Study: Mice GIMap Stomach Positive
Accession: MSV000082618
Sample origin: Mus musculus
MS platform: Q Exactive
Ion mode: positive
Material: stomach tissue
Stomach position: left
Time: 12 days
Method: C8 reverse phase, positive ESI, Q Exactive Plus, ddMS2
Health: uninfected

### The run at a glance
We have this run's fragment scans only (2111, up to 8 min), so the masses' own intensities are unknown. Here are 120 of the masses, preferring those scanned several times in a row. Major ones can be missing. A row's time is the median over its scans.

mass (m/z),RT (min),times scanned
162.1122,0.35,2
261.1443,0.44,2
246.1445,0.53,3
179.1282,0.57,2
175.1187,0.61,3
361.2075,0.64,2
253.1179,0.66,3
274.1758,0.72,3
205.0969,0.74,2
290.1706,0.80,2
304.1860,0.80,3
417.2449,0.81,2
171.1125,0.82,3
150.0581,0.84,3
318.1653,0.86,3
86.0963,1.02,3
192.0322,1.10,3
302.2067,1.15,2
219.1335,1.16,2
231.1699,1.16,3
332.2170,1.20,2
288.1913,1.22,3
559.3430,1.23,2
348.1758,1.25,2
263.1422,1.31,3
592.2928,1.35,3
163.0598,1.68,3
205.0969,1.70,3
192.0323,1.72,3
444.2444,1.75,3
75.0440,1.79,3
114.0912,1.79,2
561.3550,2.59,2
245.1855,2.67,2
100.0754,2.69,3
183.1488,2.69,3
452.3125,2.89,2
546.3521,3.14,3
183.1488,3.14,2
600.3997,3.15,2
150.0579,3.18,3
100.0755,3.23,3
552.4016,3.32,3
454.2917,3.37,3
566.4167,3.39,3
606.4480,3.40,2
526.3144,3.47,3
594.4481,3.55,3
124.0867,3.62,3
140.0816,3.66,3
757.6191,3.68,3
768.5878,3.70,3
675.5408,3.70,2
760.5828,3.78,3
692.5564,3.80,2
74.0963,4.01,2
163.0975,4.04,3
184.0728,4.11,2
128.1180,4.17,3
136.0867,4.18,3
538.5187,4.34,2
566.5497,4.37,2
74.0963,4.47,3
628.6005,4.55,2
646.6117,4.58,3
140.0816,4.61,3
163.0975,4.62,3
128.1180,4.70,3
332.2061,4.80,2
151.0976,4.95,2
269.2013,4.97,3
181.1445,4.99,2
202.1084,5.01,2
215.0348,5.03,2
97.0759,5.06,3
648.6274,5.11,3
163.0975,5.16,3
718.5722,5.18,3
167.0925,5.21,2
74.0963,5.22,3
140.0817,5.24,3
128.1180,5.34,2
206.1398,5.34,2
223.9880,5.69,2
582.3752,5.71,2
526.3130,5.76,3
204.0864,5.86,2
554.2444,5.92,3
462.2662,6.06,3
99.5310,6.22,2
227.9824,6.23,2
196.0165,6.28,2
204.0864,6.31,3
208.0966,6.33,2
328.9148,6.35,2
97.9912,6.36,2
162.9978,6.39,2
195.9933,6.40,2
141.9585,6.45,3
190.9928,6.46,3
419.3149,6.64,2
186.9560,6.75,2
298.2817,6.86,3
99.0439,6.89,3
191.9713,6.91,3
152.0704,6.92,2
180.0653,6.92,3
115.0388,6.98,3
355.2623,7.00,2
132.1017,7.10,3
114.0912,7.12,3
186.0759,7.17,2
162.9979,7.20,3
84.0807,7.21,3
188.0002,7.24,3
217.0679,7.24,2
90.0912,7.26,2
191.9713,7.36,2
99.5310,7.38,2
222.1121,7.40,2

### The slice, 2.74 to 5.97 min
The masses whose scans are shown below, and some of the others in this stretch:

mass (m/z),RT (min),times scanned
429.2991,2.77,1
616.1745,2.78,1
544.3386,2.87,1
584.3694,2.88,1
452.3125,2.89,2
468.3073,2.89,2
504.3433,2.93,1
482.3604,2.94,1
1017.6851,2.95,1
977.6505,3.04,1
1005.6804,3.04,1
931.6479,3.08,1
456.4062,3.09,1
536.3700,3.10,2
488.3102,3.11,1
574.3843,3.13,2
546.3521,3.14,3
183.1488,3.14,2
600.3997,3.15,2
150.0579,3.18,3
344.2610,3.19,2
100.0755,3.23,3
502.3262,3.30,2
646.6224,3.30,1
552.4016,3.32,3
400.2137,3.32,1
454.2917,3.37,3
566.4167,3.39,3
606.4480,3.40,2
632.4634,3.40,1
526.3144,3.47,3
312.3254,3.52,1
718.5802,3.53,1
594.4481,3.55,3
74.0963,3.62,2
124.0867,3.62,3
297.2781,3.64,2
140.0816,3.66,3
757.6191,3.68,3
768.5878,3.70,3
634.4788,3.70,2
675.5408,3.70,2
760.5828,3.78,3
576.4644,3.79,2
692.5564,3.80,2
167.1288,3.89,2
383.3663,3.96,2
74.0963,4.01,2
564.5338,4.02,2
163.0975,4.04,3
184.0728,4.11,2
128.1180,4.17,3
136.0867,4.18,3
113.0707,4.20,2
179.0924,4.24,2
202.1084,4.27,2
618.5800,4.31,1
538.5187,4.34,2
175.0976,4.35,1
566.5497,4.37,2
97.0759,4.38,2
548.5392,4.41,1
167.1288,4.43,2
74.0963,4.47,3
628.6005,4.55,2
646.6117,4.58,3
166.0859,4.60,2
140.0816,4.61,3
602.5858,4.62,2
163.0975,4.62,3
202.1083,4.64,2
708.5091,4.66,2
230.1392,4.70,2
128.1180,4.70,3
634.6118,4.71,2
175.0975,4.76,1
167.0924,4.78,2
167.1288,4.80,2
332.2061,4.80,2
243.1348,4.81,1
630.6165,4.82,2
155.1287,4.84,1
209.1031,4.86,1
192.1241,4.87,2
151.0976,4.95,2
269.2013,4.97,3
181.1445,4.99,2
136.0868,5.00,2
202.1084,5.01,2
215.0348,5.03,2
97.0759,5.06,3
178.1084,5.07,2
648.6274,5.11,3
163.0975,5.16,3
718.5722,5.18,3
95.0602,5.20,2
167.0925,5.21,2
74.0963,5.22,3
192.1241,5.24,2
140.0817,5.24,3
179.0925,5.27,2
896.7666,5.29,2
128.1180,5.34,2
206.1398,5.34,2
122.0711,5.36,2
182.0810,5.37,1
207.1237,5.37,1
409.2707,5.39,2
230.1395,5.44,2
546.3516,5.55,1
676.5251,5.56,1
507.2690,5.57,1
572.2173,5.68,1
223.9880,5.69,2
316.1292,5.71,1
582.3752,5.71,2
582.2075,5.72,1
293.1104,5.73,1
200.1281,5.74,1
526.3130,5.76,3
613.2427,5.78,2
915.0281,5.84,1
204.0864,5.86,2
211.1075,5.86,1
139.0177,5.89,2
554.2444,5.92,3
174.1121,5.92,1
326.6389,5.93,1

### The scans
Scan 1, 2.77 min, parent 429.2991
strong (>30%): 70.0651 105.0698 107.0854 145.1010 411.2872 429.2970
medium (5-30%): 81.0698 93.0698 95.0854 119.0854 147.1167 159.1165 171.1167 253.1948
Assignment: Small ions: 171.1167 C13H15+, 159.1165 C12H15+, 147.1167 C11H15+, 145.1010 C11H13+, 119.0854 C9H11+, 107.0854 C8H11+, 105.0698 C8H9+, 95.0854 C7H11+, 93.0698 C7H9+, 81.0698 C6H9+, 70.0651 C4H8N+. No confident formula. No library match.

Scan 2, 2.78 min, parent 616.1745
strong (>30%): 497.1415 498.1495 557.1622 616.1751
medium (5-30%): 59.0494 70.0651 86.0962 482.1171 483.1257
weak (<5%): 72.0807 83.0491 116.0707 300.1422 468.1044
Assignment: Small ions: 86.0962 C5H12N+, 70.0651 C4H8N+, 59.0494 C3H7O+. No confident formula. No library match.

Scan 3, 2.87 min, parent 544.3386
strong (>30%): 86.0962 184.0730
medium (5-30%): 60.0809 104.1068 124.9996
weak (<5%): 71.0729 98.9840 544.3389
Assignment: Ion formula probably C26H52NNaO7P+. Class: Glycerophospholipids. Another ion of the same compound would help confirm this.
Peak formulas, by exact mass:
- 60.0809 C3H10N+
- 86.0962 C5H12N+
- 104.1068 C5H14NO+
- 544.3389 C26H52NNaO7P+ precursor

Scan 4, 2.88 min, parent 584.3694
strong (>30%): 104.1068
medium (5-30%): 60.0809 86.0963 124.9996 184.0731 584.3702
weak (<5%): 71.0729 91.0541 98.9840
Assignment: Ion formula probably C31H55NO7P+. Class: Glycerophospholipids.
Peak formulas, by exact mass:
- 60.0809 C3H10N+
- 86.0963 C5H12N+
- 104.1068 C5H14NO+
- 124.9996 C2H6O4P+
- 184.0731 C5H15NO4P+
- 584.3702 C31H55NO7P+ precursor

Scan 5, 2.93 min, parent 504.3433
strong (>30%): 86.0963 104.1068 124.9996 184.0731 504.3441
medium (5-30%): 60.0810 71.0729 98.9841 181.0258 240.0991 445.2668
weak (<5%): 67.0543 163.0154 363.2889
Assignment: Tentatively the lipid LPC O-16:0 (C24H52NO6P, [M+Na]+). Another ion of the same compound would help confirm this.
Peak formulas, by exact mass:
- 60.0810 C3H10N+
- 86.0963 C5H12N+
- 104.1068 C5H14NO+
- 445.2668 C21H43NaO6P+ (C3H9N lost)
- 504.3441 C24H52NNaO6P+ precursor

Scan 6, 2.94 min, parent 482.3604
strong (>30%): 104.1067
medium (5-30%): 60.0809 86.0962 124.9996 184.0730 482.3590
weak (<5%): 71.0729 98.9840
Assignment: Elutes with scan 5, and the two masses fit one molecule, C24H52NO6P, as [M+Na]+ there and [M+H]+ here. [M+H]+ of LPC O-16:0, C24H52NO6P; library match, given at the level the spectrum supports. Compound class: ether lysophosphatidylcholine.
Peak formulas, by exact mass:
- 60.0809 C3H10N+
- 86.0962 C5H12N+
- 104.1067 C5H14NO+
- 124.9996 C2H6O4P+
- 184.0730 C5H15NO4P+
- 482.3590 C24H53NO6P+ precursor

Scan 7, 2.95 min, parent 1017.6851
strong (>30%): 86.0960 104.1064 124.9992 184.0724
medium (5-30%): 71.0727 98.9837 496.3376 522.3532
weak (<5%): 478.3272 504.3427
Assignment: Small ions: 104.1064 C5H14NO+, 86.0960 C5H12N+. No confident formula. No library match.

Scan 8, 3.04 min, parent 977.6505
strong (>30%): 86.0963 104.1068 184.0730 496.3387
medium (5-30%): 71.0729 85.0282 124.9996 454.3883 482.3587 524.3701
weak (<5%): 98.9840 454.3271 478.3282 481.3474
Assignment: Small ions: 104.1068 C5H14NO+, 86.0963 C5H12N+, 85.0282 C4H5O2+. No confident formula. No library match.

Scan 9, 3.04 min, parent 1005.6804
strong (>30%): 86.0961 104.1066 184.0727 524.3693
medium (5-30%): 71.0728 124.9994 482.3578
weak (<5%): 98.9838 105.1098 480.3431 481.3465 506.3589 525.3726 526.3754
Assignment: Small ions: 104.1066 C5H14NO+, 86.0961 C5H12N+. No confident formula. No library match.

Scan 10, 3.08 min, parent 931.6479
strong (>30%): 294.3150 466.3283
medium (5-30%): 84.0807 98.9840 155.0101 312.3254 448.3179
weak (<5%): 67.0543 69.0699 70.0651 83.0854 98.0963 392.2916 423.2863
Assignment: Ion formula probably C46H97N2O12P2+.
Peak formulas, by exact mass:
- 84.0807 C5H10N+
- 98.9840 H4O4P+
- 155.0101 C3H8O5P+
- 294.3150 C20H40N+
- 312.3254 C20H42NO+
- 448.3179 C23H47NO5P+
- 466.3283 C23H49NO6P+

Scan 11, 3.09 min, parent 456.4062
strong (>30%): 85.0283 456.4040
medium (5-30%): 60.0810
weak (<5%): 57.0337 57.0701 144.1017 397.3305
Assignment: Small ions: 85.0283 C4H5O2+, 60.0810 C3H10N+. No confident formula. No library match.

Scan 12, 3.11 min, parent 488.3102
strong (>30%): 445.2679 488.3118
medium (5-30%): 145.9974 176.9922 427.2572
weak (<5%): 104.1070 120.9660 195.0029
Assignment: Probably LPE O-18:1, C23H48NO6P, as [M+Na]+.
Peak formulas, by exact mass:
- 145.9974 C2H6NNaO3P+
- 176.9922 C3H7NaO5P+
- 427.2572 C21H41NaO5P+ (C2H7NO lost)
- 445.2679 C21H43NaO6P+ (C2H5N lost)
- 488.3118 C23H48NNaO6P+ precursor

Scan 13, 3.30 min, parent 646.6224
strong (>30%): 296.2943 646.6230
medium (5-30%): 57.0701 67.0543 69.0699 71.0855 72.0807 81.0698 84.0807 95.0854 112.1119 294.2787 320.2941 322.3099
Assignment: Small ions: 112.1119 C7H14N+, 95.0854 C7H11+, 84.0807 C5H10N+, 81.0698 C6H9+, 72.0807 C4H10N+, 71.0855 C5H11+, 69.0699 C5H9+, 67.0543 C5H7+, 57.0701 C4H9+. Formula candidates: C41H80N3O2+, score 0.45. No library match.

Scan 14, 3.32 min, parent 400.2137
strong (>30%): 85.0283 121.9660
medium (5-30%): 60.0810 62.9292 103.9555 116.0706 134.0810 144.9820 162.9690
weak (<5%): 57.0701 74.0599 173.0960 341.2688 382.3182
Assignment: Small ions: 134.0810 C5H12NO3+, 116.0706 C5H10NO2+, 85.0283 C4H5O2+, 60.0810 C3H10N+. No confident formula. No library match.

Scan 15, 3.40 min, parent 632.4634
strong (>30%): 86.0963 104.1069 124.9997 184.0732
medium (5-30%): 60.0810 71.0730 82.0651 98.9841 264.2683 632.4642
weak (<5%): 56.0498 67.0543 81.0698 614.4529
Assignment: Tentatively the lipid LPC 26:2 (C34H66NO7P, [M+H]+).
Peak formulas, by exact mass:
- 60.0810 C3H10N+
- 82.0651 C5H8N+
- 86.0963 C5H12N+
- 98.9841 H4O4P+
- 104.1069 C5H14NO+
- 124.9997 C2H6O4P+
- 184.0732 C5H15NO4P+
- 264.2683 C18H34N+
- 632.4642 C34H67NO7P+ precursor

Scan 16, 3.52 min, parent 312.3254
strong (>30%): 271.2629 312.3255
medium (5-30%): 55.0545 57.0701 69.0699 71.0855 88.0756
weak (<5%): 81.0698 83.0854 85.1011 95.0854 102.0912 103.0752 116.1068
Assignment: Ion formula C20H42NO+; adduct and structure open. This scan alone may not settle the call.

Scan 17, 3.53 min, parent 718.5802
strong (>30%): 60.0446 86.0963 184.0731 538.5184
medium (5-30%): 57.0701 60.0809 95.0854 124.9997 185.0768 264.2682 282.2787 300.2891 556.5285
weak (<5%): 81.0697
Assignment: Neutral losses: C6H10O5 to 556.5285, C6H12O6 to 538.5184. Small ions: 95.0854 C7H11+, 86.0963 C5H12N+, 60.0809 C3H10N+, 60.0446 C2H6NO+, 57.0701 C4H9+. No confident formula. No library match.

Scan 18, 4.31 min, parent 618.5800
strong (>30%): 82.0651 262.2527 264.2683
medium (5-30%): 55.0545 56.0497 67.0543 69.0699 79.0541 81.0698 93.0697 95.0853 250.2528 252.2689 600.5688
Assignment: [M+H]+ of Cer 40:3;O2, C40H75NO3 (rule-based lipid annotation).
Peak formulas, by exact mass:
- 55.0545 C4H7+
- 56.0497 C3H6N+
- 67.0543 C5H7+
- 69.0699 C5H9+
- 79.0541 C6H7+
- 81.0698 C6H9+
- 82.0651 C5H8N+
- 93.0697 C7H9+
- 95.0853 C7H11+
- 250.2528 C17H32N+
- 252.2689 C17H34N+
- 262.2527 C18H32N+
- 264.2683 C18H34N+
- 600.5688 C40H74NO2+ (H2O lost)

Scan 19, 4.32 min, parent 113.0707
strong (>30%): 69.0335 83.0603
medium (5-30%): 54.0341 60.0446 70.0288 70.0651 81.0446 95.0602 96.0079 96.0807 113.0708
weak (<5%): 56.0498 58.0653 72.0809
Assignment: Ion formula C5H9N2O+; adduct and structure open.
Peak formulas, by exact mass:
- 54.0341 C3H4N+ (C2H5NO lost)
- 56.0498 C3H6N+ (C2H3NO lost)
- 60.0446 C2H6NO+ (C3H3N lost)
- 69.0335 C4H5O+ (CH4N2 lost)
- 70.0288 C3H4NO+ (C2H5N lost)
- 70.0651 C4H8N+ (HNCO lost)
- 81.0446 C4H5N2+ (CH4O lost)
- 83.0603 C4H7N2+ (CH2O lost)
- 95.0602 C5H7N2+ (H2O lost)
- 113.0708 C5H9N2O+ precursor

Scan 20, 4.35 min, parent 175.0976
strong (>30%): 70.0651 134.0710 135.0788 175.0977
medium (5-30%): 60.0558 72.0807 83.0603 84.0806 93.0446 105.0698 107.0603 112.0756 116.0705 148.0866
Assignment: Ion formula C9H11N4+; adduct and structure open.
Peak formulas, by exact mass:
- 70.0651 C4H8N+
- 83.0603 C4H7N2+ (C5H4N2 lost)
- 93.0446 C5H5N2+ (C4H6N2 lost)
- 107.0603 C6H7N2+ (C3H4N2 lost)
- 134.0710 C7H8N3+ (C2H3N lost)
- 135.0788 C7H9N3+•
- 148.0866 C8H10N3+ (HCN lost)
- 175.0977 C9H11N4+ precursor

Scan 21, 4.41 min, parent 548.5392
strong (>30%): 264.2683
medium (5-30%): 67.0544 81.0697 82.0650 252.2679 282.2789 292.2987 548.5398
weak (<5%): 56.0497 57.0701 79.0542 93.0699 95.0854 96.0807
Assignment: Fragments are those of a ceramide. Mass fits Cer 18:1;O2/18:0, C36H71NO3, as [M+H-H2O]+.
Peak formulas, by exact mass:
- 56.0497 C3H6N+
- 67.0544 C5H7+
- 79.0542 C6H7+
- 81.0697 C6H9+
- 82.0650 C5H8N+
- 96.0807 C6H10N+
- 252.2679 C17H34N+
- 264.2683 C18H34N+
- 282.2789 C18H36NO+
- 292.2987 C20H38N+
- 548.5398 C36H70NO2+ precursor

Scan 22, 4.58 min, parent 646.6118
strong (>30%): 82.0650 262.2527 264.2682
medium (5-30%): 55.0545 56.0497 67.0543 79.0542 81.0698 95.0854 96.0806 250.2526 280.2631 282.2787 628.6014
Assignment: Cer 42:3;O2, C42H79NO3, [M+H]+; ceramide by its class-specific fragments.
Peak formulas, by exact mass:
- 55.0545 C4H7+
- 56.0497 C3H6N+
- 67.0543 C5H7+
- 79.0542 C6H7+
- 81.0698 C6H9+
- 82.0650 C5H8N+
- 95.0854 C7H11+
- 96.0806 C6H10N+
- 250.2526 C17H32N+
- 262.2527 C18H32N+
- 264.2682 C18H34N+
- 280.2631 C18H34NO+
- 282.2787 C18H36NO+
- 628.6014 C42H78NO2+ (H2O lost)

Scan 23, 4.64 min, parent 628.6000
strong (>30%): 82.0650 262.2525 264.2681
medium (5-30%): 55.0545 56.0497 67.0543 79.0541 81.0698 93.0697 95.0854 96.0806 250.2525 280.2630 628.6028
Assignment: Comes out with scan 22, and together they fit one molecule, C42H79NO3, as [M+H]+ there and [M+H-H2O]+ here. Level 3: Cer 42:3;O2 | C42H79NO3 | [M+H-H2O]+.
Peak formulas, by exact mass:
- 55.0545 C4H7+
- 56.0497 C3H6N+
- 67.0543 C5H7+
- 79.0541 C6H7+
- 81.0698 C6H9+
- 82.0650 C5H8N+
- 93.0697 C7H9+
- 95.0854 C7H11+
- 96.0806 C6H10N+
- 250.2525 C17H32N+
- 262.2525 C18H32N+
- 264.2681 C18H34N+
- 280.2630 C18H34NO+
- 628.6028 C42H78NO2+ precursor

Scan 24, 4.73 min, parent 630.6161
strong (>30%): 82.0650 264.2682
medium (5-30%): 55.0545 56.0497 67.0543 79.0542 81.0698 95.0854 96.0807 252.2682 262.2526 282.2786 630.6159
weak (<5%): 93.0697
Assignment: Lipid: Cer 18:1;O2/24:1 (C42H81NO3, [M+H-H2O]+).
Peak formulas, by exact mass:
- 55.0545 C4H7+
- 56.0497 C3H6N+
- 67.0543 C5H7+
- 79.0542 C6H7+
- 81.0698 C6H9+
- 82.0650 C5H8N+
- 93.0697 C7H9+
- 95.0854 C7H11+
- 96.0807 C6H10N+
- 252.2682 C17H34N+
- 262.2526 C18H32N+
- 264.2682 C18H34N+
- 282.2786 C18H36NO+
- 630.6159 C42H80NO2+ precursor

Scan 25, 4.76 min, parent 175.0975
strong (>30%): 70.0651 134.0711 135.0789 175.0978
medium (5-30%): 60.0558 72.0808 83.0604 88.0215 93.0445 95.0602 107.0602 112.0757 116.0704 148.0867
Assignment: Ion formula C9H11N4+; adduct and structure open.
Peak formulas, by exact mass:
- 70.0651 C4H8N+
- 83.0604 C4H7N2+ (C5H4N2 lost)
- 93.0445 C5H5N2+ (C4H6N2 lost)
- 95.0602 C5H7N2+ (C4H4N2 lost)
- 107.0602 C6H7N2+ (C3H4N2 lost)
- 134.0711 C7H8N3+ (C2H3N lost)
- 135.0789 C7H9N3+•
- 148.0867 C8H10N3+ (HCN lost)
- 175.0978 C9H11N4+ precursor

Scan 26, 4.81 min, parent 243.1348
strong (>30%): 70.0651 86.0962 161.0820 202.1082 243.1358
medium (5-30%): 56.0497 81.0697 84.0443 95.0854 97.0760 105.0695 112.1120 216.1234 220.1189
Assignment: Ion formula C12H15N6+; adduct and structure open. Another ion of the same compound would help confirm this.
Peak formulas, by exact mass:
- 56.0497 C3H6N+
- 70.0651 C4H8N+
- 81.0697 C6H9+
- 95.0854 C7H11+
- 97.0760 C5H9N2+
- 105.0695 C8H9+
- 161.0820 C8H9N4+ (C4H6N2 lost)
- 202.1082 C10H12N5+ (C2H3N lost)
- 216.1234 C11H14N5+ (HCN lost)
- 243.1358 C12H15N6+ precursor

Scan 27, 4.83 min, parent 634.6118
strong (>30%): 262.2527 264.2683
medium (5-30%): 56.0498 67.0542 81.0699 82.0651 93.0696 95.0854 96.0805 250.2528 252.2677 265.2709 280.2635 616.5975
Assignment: ceramide; Cer 41:2;O2; C41H79NO3; [M+H]+. Sum composition; the individual chains are not resolved.
Peak formulas, by exact mass:
- 56.0498 C3H6N+
- 67.0542 C5H7+
- 81.0699 C6H9+
- 82.0651 C5H8N+
- 93.0696 C7H9+
- 95.0854 C7H11+
- 96.0805 C6H10N+
- 250.2528 C17H32N+
- 252.2677 C17H34N+
- 262.2527 C18H32N+
- 264.2683 C18H34N+
- 280.2635 C18H34NO+

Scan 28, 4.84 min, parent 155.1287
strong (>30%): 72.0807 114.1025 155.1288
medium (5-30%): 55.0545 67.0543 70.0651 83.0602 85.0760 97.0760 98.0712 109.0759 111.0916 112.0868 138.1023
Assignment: Ion formula C7H15N4+; adduct and structure open.
Peak formulas, by exact mass:
- 55.0545 C4H7+
- 67.0543 C5H7+ (C2H8N4 lost)
- 70.0651 C4H8N+ (C3H7N3 lost)
- 72.0807 C4H10N+ (C3H5N3 lost)
- 83.0602 C4H7N2+ (C3H8N2 lost)
- 85.0760 C4H9N2+ (C3H6N2 lost)
- 97.0760 C5H9N2+ (C2H6N2 lost)
- 98.0712 C4H8N3+ (C3H7N lost)
- 109.0759 C6H9N2+ (CH6N2 lost)
- 111.0916 C6H11N2+ (CH4N2 lost)
- 112.0868 C5H10N3+ (C2H5N lost)
- 114.1025 C5H12N3+ (C2H3N lost)
- 138.1023 C7H12N3+ (NH3 lost)
- 155.1288 C7H15N4+ precursor

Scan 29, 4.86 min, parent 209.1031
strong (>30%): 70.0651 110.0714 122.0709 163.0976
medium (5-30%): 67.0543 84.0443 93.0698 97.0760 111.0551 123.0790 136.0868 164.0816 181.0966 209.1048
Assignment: Ion formula C9H13N4O2+; adduct and structure open.
Possible structures for C9H14N4O3 [M+H-H2O]+ (probability):
- Carnosine, NCCC(=O)NC(Cc1cnc[nH]1)C(=O)O: 0.22
- not listed: 0.78
Peak formulas, by exact mass:
- 67.0543 C5H7+
- 70.0651 C4H8N+
- 84.0443 C4H6NO+
- 93.0698 C7H9+
- 97.0760 C5H9N2+
- 110.0714 C5H8N3+ (C4H5NO2 lost)
- 111.0551 C5H7N2O+ (C4H6N2O lost)
- 122.0709 C6H8N3+ (C3H5NO2 lost)
- 123.0790 C6H9N3+•
- 136.0868 C7H10N3+ (C2H3NO2 lost)
- 163.0976 C8H11N4+ (CH2O2 lost)
- 164.0816 C8H10N3O+ (CH3NO lost)
- 209.1048 C9H13N4O2+ precursor

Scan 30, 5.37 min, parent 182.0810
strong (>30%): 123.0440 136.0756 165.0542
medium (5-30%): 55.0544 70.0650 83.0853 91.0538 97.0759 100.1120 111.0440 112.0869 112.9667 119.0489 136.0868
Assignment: [M+H]+ of C9H11NO3, probably Tyrosine, NC(Cc1ccc(O)cc1)C(=O)O. Class: Carboxylic acids and derivatives.
Possible structures for C9H11NO3 [M+H]+ (probability):
- Tyrosine, NC(Cc1ccc(O)cc1)C(=O)O: 0.88
- not listed: 0.12
Peak formulas, by exact mass:
- 55.0544 C4H7+
- 70.0650 C4H8N+
- 83.0853 C6H11+ (C3HNO3 lost)
- 91.0538 C7H7+ benzyl/tropylium
- 111.0440 C6H7O2+ (C3H5NO lost)
- 119.0489 C8H7O+ (CH5NO2 lost)
- 123.0440 C7H7O2+ (C2H5NO lost)
- 136.0756 C8H10NO+ tyrosine immonium
- 165.0542 C9H9O3+ (NH3 lost)

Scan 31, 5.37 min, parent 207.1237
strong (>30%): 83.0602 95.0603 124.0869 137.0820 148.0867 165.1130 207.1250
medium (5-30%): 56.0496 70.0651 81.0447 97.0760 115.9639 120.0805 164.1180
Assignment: C10H15N4O+; most likely C10H14N4O as [M+H]+. No structure assigned.
Peak formulas, by exact mass:
- 56.0496 C3H6N+
- 70.0651 C4H8N+
- 81.0447 C4H5N2+
- 83.0602 C4H7N2+
- 95.0603 C5H7N2+
- 97.0760 C5H9N2+
- 120.0805 C8H10N+ (C2H5N3O lost)
- 124.0869 C6H10N3+ (C4H5NO lost)
- 137.0820 C6H9N4+ (C4H6O lost)
- 148.0867 C8H10N3+ (C2H5NO lost)
- 164.1180 C9H14N3+ (HNCO lost)
- 165.1130 C8H13N4+ (C2H2O lost)
- 207.1250 C10H15N4O+ precursor

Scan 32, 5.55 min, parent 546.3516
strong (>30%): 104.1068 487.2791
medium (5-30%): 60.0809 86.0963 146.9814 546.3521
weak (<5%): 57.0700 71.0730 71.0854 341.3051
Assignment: C26H54NNaO7P+; most likely C26H54NO7P as [M+Na]+. No structure assigned. Class: Glycerophospholipids.
Peak formulas, by exact mass:
- 57.0700 C4H9+
- 60.0809 C3H10N+
- 86.0963 C5H12N+
- 104.1068 C5H14NO+
- 146.9814 C2H5NaO4P+
- 341.3051 C21H41O3+
- 487.2791 C23H45NaO7P+ (C3H9N lost)
- 546.3521 C26H54NNaO7P+ precursor

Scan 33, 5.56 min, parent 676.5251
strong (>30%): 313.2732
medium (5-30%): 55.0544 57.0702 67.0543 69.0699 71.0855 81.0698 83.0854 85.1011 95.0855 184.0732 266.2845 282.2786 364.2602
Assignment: Ion formula probably C37H75NO7P+. Class: Glycerophospholipids.
Peak formulas, by exact mass:
- 55.0544 C4H7+
- 57.0702 C4H9+
- 67.0543 C5H7+
- 69.0699 C5H9+
- 71.0855 C5H11+
- 81.0698 C6H9+
- 83.0854 C6H11+
- 85.1011 C6H13+
- 95.0855 C7H11+
- 184.0732 C5H15NO4P+
- 266.2845 C18H36N+
- 282.2786 C18H36NO+
- 313.2732 C19H37O3+
- 364.2602 C18H39NO4P+

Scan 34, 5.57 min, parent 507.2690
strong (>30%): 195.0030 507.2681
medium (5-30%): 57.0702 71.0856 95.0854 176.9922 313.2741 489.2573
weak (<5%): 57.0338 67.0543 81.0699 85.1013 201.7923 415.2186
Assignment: Probably LPG 16:0, C22H45O9P, as [M+Na]+.
Peak formulas, by exact mass:
- 57.0338 C3H5O+
- 57.0702 C4H9+
- 67.0543 C5H7+
- 71.0856 C5H11+
- 81.0699 C6H9+
- 85.1013 C6H13+
- 95.0854 C7H11+
- 176.9922 C3H7NaO5P+
- 195.0030 C3H9NaO6P+
- 313.2741 C19H37O3+
- 489.2573 C22H43NaO8P+ (H2O lost)
- 507.2681 C22H45NaO9P+ precursor

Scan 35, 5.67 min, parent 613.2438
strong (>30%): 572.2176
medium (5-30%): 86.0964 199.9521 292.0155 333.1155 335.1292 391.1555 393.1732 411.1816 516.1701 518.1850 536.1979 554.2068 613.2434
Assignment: Small ions: 86.0964 C5H12N+. Formula candidates: C27H42N4O8PS+, score 0.13. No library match.

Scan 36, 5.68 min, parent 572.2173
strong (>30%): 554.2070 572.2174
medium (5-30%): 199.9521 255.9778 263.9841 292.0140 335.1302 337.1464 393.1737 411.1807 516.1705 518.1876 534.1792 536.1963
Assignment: Neutral losses: H2O to 554.2070, 2 H2O to 536.1963. No confident formula. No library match.

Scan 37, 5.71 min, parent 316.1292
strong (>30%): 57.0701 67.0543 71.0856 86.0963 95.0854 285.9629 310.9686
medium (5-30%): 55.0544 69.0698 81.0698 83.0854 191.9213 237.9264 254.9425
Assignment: Small ions: 95.0854 C7H11+, 86.0963 C5H12N+, 83.0854 C6H11+, 81.0698 C6H9+, 71.0856 C5H11+, 69.0698 C5H9+, 67.0543 C5H7+, 57.0701 C4H9+, 55.0544 C4H7+. No confident formula. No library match.

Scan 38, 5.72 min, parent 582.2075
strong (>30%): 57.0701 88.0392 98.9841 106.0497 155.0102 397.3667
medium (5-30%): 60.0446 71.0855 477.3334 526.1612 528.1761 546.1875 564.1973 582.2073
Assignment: Neutral losses: H2O to 564.1973, 2 H2O to 546.1875, 3 H2O to 528.1761. Small ions: 106.0497 C3H8NO3+, 88.0392 C3H6NO2+, 71.0855 C5H11+, 60.0446 C2H6NO+, 57.0701 C4H9+. No confident formula. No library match.

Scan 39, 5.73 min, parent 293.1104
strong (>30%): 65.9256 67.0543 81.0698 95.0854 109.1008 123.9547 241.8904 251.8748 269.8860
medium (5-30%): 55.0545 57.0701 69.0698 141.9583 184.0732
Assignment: Small ions: 109.1008 C8H13+, 95.0854 C7H11+, 81.0698 C6H9+, 69.0698 C5H9+, 67.0543 C5H7+, 57.0701 C4H9+, 55.0545 C4H7+. No confident formula. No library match.

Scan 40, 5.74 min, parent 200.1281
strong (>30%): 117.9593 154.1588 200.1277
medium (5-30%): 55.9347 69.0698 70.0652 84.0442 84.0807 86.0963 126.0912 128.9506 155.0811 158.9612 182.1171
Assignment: Ion formula probably C10H18NO3+.

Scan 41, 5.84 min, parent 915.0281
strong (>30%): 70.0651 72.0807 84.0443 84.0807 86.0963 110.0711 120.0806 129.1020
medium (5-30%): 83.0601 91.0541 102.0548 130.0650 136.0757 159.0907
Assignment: Small ions: 136.0757 C8H10NO+, 130.0650 C9H8N+, 129.1020 C6H13N2O+, 120.0806 C8H10N+, 110.0711 C5H8N3+, 102.0548 C4H8NO2+, 91.0541 C7H7+, 86.0963 C5H12N+, 84.0807 C5H10N+, 84.0443 C4H6NO+, 83.0601 C4H7N2+, 72.0807 C4H10N+, 70.0651 C4H8N+. No confident formula. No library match.

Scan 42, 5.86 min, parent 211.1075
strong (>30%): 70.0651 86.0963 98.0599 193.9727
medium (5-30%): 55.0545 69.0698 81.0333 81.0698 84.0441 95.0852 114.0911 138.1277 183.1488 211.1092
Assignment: Ion formula probably C10H15N2O3+.
Peak formulas, by exact mass:
- 55.0545 C4H7+
- 69.0698 C5H9+
- 70.0651 C4H8N+
- 81.0333 C5H5O+
- 81.0698 C6H9+
- 84.0441 C4H6NO+
- 86.0963 C5H12N+
- 95.0852 C7H11+
- 98.0599 C5H8NO+
- 114.0911 C6H12NO+ (C4H3NO2 lost)
- 211.1092 C10H15N2O3+ precursor

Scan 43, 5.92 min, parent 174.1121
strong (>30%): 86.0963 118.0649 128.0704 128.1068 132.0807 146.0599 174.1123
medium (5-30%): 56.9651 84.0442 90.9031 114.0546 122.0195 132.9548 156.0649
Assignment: C8H16NO3+; most likely C8H15NO3 as [M+H]+. No structure assigned.

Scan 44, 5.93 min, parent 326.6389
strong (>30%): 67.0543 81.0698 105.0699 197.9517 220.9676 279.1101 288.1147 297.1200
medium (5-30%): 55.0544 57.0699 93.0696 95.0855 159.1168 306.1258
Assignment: Small ions: 105.0699 C8H9+, 95.0855 C7H11+, 93.0696 C7H9+, 81.0698 C6H9+, 67.0543 C5H7+, 57.0699 C4H9+, 55.0544 C4H7+. No confident formula. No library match.

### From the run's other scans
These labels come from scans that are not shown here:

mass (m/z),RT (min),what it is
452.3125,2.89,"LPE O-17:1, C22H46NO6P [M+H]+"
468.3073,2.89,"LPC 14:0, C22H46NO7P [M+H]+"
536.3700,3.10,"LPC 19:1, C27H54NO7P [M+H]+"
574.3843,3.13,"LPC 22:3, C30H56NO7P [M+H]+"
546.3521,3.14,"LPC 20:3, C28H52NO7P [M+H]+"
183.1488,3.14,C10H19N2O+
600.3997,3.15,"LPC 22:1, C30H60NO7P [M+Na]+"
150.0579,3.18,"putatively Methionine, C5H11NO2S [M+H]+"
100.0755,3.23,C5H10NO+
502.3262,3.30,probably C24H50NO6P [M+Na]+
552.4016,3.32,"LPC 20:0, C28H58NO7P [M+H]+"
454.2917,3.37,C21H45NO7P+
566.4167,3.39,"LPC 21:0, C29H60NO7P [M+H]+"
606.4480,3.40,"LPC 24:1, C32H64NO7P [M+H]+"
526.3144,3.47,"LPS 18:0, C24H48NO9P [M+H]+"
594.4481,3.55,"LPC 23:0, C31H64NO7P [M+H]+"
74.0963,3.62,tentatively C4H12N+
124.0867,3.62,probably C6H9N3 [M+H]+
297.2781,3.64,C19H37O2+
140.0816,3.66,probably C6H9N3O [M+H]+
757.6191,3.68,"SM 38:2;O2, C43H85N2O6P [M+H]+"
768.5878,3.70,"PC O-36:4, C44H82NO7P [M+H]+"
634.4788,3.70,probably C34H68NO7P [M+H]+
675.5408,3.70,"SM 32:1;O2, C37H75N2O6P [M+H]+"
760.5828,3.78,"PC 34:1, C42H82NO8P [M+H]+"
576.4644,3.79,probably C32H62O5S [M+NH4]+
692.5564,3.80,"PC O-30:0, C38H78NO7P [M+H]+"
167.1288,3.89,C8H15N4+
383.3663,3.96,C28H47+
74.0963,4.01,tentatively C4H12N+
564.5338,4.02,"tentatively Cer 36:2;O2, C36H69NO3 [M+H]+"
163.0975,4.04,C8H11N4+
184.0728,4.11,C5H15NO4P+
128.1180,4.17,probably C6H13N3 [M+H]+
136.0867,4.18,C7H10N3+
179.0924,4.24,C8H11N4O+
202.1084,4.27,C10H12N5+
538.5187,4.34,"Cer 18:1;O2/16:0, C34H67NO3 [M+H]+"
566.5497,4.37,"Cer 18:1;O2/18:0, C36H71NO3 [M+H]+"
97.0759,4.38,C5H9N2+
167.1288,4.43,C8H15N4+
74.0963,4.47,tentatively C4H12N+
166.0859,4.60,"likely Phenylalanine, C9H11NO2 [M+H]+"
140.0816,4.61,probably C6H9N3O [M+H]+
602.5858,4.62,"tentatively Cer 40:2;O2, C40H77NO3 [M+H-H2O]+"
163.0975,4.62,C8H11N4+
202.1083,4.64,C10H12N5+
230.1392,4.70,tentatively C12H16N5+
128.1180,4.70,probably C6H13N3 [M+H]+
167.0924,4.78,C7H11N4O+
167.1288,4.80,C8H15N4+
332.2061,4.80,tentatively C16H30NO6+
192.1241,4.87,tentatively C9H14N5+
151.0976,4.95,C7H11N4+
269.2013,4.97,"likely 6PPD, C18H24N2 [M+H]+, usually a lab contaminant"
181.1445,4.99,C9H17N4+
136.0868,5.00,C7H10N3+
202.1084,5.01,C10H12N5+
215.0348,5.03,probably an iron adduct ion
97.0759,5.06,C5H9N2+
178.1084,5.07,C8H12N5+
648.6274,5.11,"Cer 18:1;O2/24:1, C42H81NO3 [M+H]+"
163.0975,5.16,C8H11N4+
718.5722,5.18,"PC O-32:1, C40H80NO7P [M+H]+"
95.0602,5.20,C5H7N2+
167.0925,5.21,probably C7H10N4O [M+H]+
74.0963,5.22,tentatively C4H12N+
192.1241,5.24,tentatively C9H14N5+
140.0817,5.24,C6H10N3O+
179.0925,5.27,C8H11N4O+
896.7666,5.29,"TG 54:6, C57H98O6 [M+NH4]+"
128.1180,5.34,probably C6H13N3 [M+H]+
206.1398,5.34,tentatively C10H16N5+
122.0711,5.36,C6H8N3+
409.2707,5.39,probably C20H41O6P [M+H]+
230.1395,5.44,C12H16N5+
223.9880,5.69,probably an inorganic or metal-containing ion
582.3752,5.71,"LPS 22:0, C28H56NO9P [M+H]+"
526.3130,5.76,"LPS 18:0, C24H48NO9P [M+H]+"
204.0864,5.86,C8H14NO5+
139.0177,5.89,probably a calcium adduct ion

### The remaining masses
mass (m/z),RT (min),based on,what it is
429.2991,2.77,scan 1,unlabelled
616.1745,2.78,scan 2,unlabelled
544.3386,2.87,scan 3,tentatively C26H52NNaO7P+
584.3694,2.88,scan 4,tentatively C31H55NO7P+
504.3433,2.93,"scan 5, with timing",probably [M+Na]+ of the molecule that gives 482.3604 (putatively LPC O-16:0)
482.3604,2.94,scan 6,"putatively LPC O-16:0, C24H52NO6P [M+H]+"
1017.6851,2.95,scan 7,unlabelled
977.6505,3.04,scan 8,unlabelled
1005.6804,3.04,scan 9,unlabelled
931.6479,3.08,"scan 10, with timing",probably [2M+H]+ of the molecule that gives 488.3102 (likely LPE O-18:1)
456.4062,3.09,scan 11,unlabelled
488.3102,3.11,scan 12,"likely LPE O-18:1, C23H48NO6P [M+Na]+"
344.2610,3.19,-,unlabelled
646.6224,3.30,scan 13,unlabelled
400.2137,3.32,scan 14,unlabelled
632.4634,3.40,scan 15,"tentatively LPC 26:2, C34H66NO7P [M+H]+"
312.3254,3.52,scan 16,probably C20H42NO+
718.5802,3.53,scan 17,unlabelled
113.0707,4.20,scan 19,C5H9N2O+
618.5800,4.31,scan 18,"Cer 40:3;O2, C40H75NO3 [M+H]+"
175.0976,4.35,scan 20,C9H11N4+
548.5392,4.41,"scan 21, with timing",probably [M+H-H2O]+ of the molecule that gives 566.5497 (Cer 18:1;O2/18:0)
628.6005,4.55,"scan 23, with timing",probably [M+H-H2O]+ of the molecule that gives 646.6117 (Cer 42:3;O2)
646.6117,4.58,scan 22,"Cer 42:3;O2, C42H79NO3 [M+H]+"
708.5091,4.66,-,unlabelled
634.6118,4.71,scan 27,"Cer 41:2;O2, C41H79NO3 [M+H]+"
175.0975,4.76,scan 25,C9H11N4+
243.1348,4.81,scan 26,probably C12H15N6+
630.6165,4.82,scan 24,"Cer 18:1;O2/24:1, C42H81NO3 [M+H-H2O]+"
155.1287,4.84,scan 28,C7H15N4+
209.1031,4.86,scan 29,C9H13N4O2+
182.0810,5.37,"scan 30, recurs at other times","likely Tyrosine, C9H11NO3 [M+H]+ (perhaps background, or a peak's tail)"
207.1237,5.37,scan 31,probably C10H14N4O [M+H]+
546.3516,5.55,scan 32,probably C26H54NO7P [M+Na]+
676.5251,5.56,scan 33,tentatively C37H75NO7P+
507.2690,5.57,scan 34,"likely LPG 16:0, C22H45O9P [M+Na]+"
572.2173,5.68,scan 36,unlabelled
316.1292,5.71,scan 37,unlabelled
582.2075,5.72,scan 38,unlabelled
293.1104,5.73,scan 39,unlabelled
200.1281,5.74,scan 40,tentatively C10H18NO3+
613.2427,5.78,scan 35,unlabelled
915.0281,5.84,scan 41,unlabelled
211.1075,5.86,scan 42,tentatively C10H15N2O3+
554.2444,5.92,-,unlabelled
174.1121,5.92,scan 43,probably C8H15NO3 [M+H]+
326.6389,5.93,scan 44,unlabelled

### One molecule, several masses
- At 2.94 min, 2 masses probably come from one molecule, putatively LPC O-16:0 (C24H52NO6P): 482.3604 [M+H]+ and 504.3433 [M+Na]+.
- At 3.11 min, 2 masses probably come from one molecule, likely LPE O-18:1 (C23H48NO6P): 488.3102 [M+Na]+ and 931.6479 [2M+H]+.
- At 4.37 min, 2 masses probably come from one molecule, Cer 18:1;O2/18:0 (C36H71NO3): 566.5497 [M+H]+ and 548.5392 [M+H-H2O]+.
- At 4.58 min, 2 masses probably come from one molecule, Cer 42:3;O2 (C42H79NO3): 646.6117 [M+H]+ and 628.6005 [M+H-H2O]+.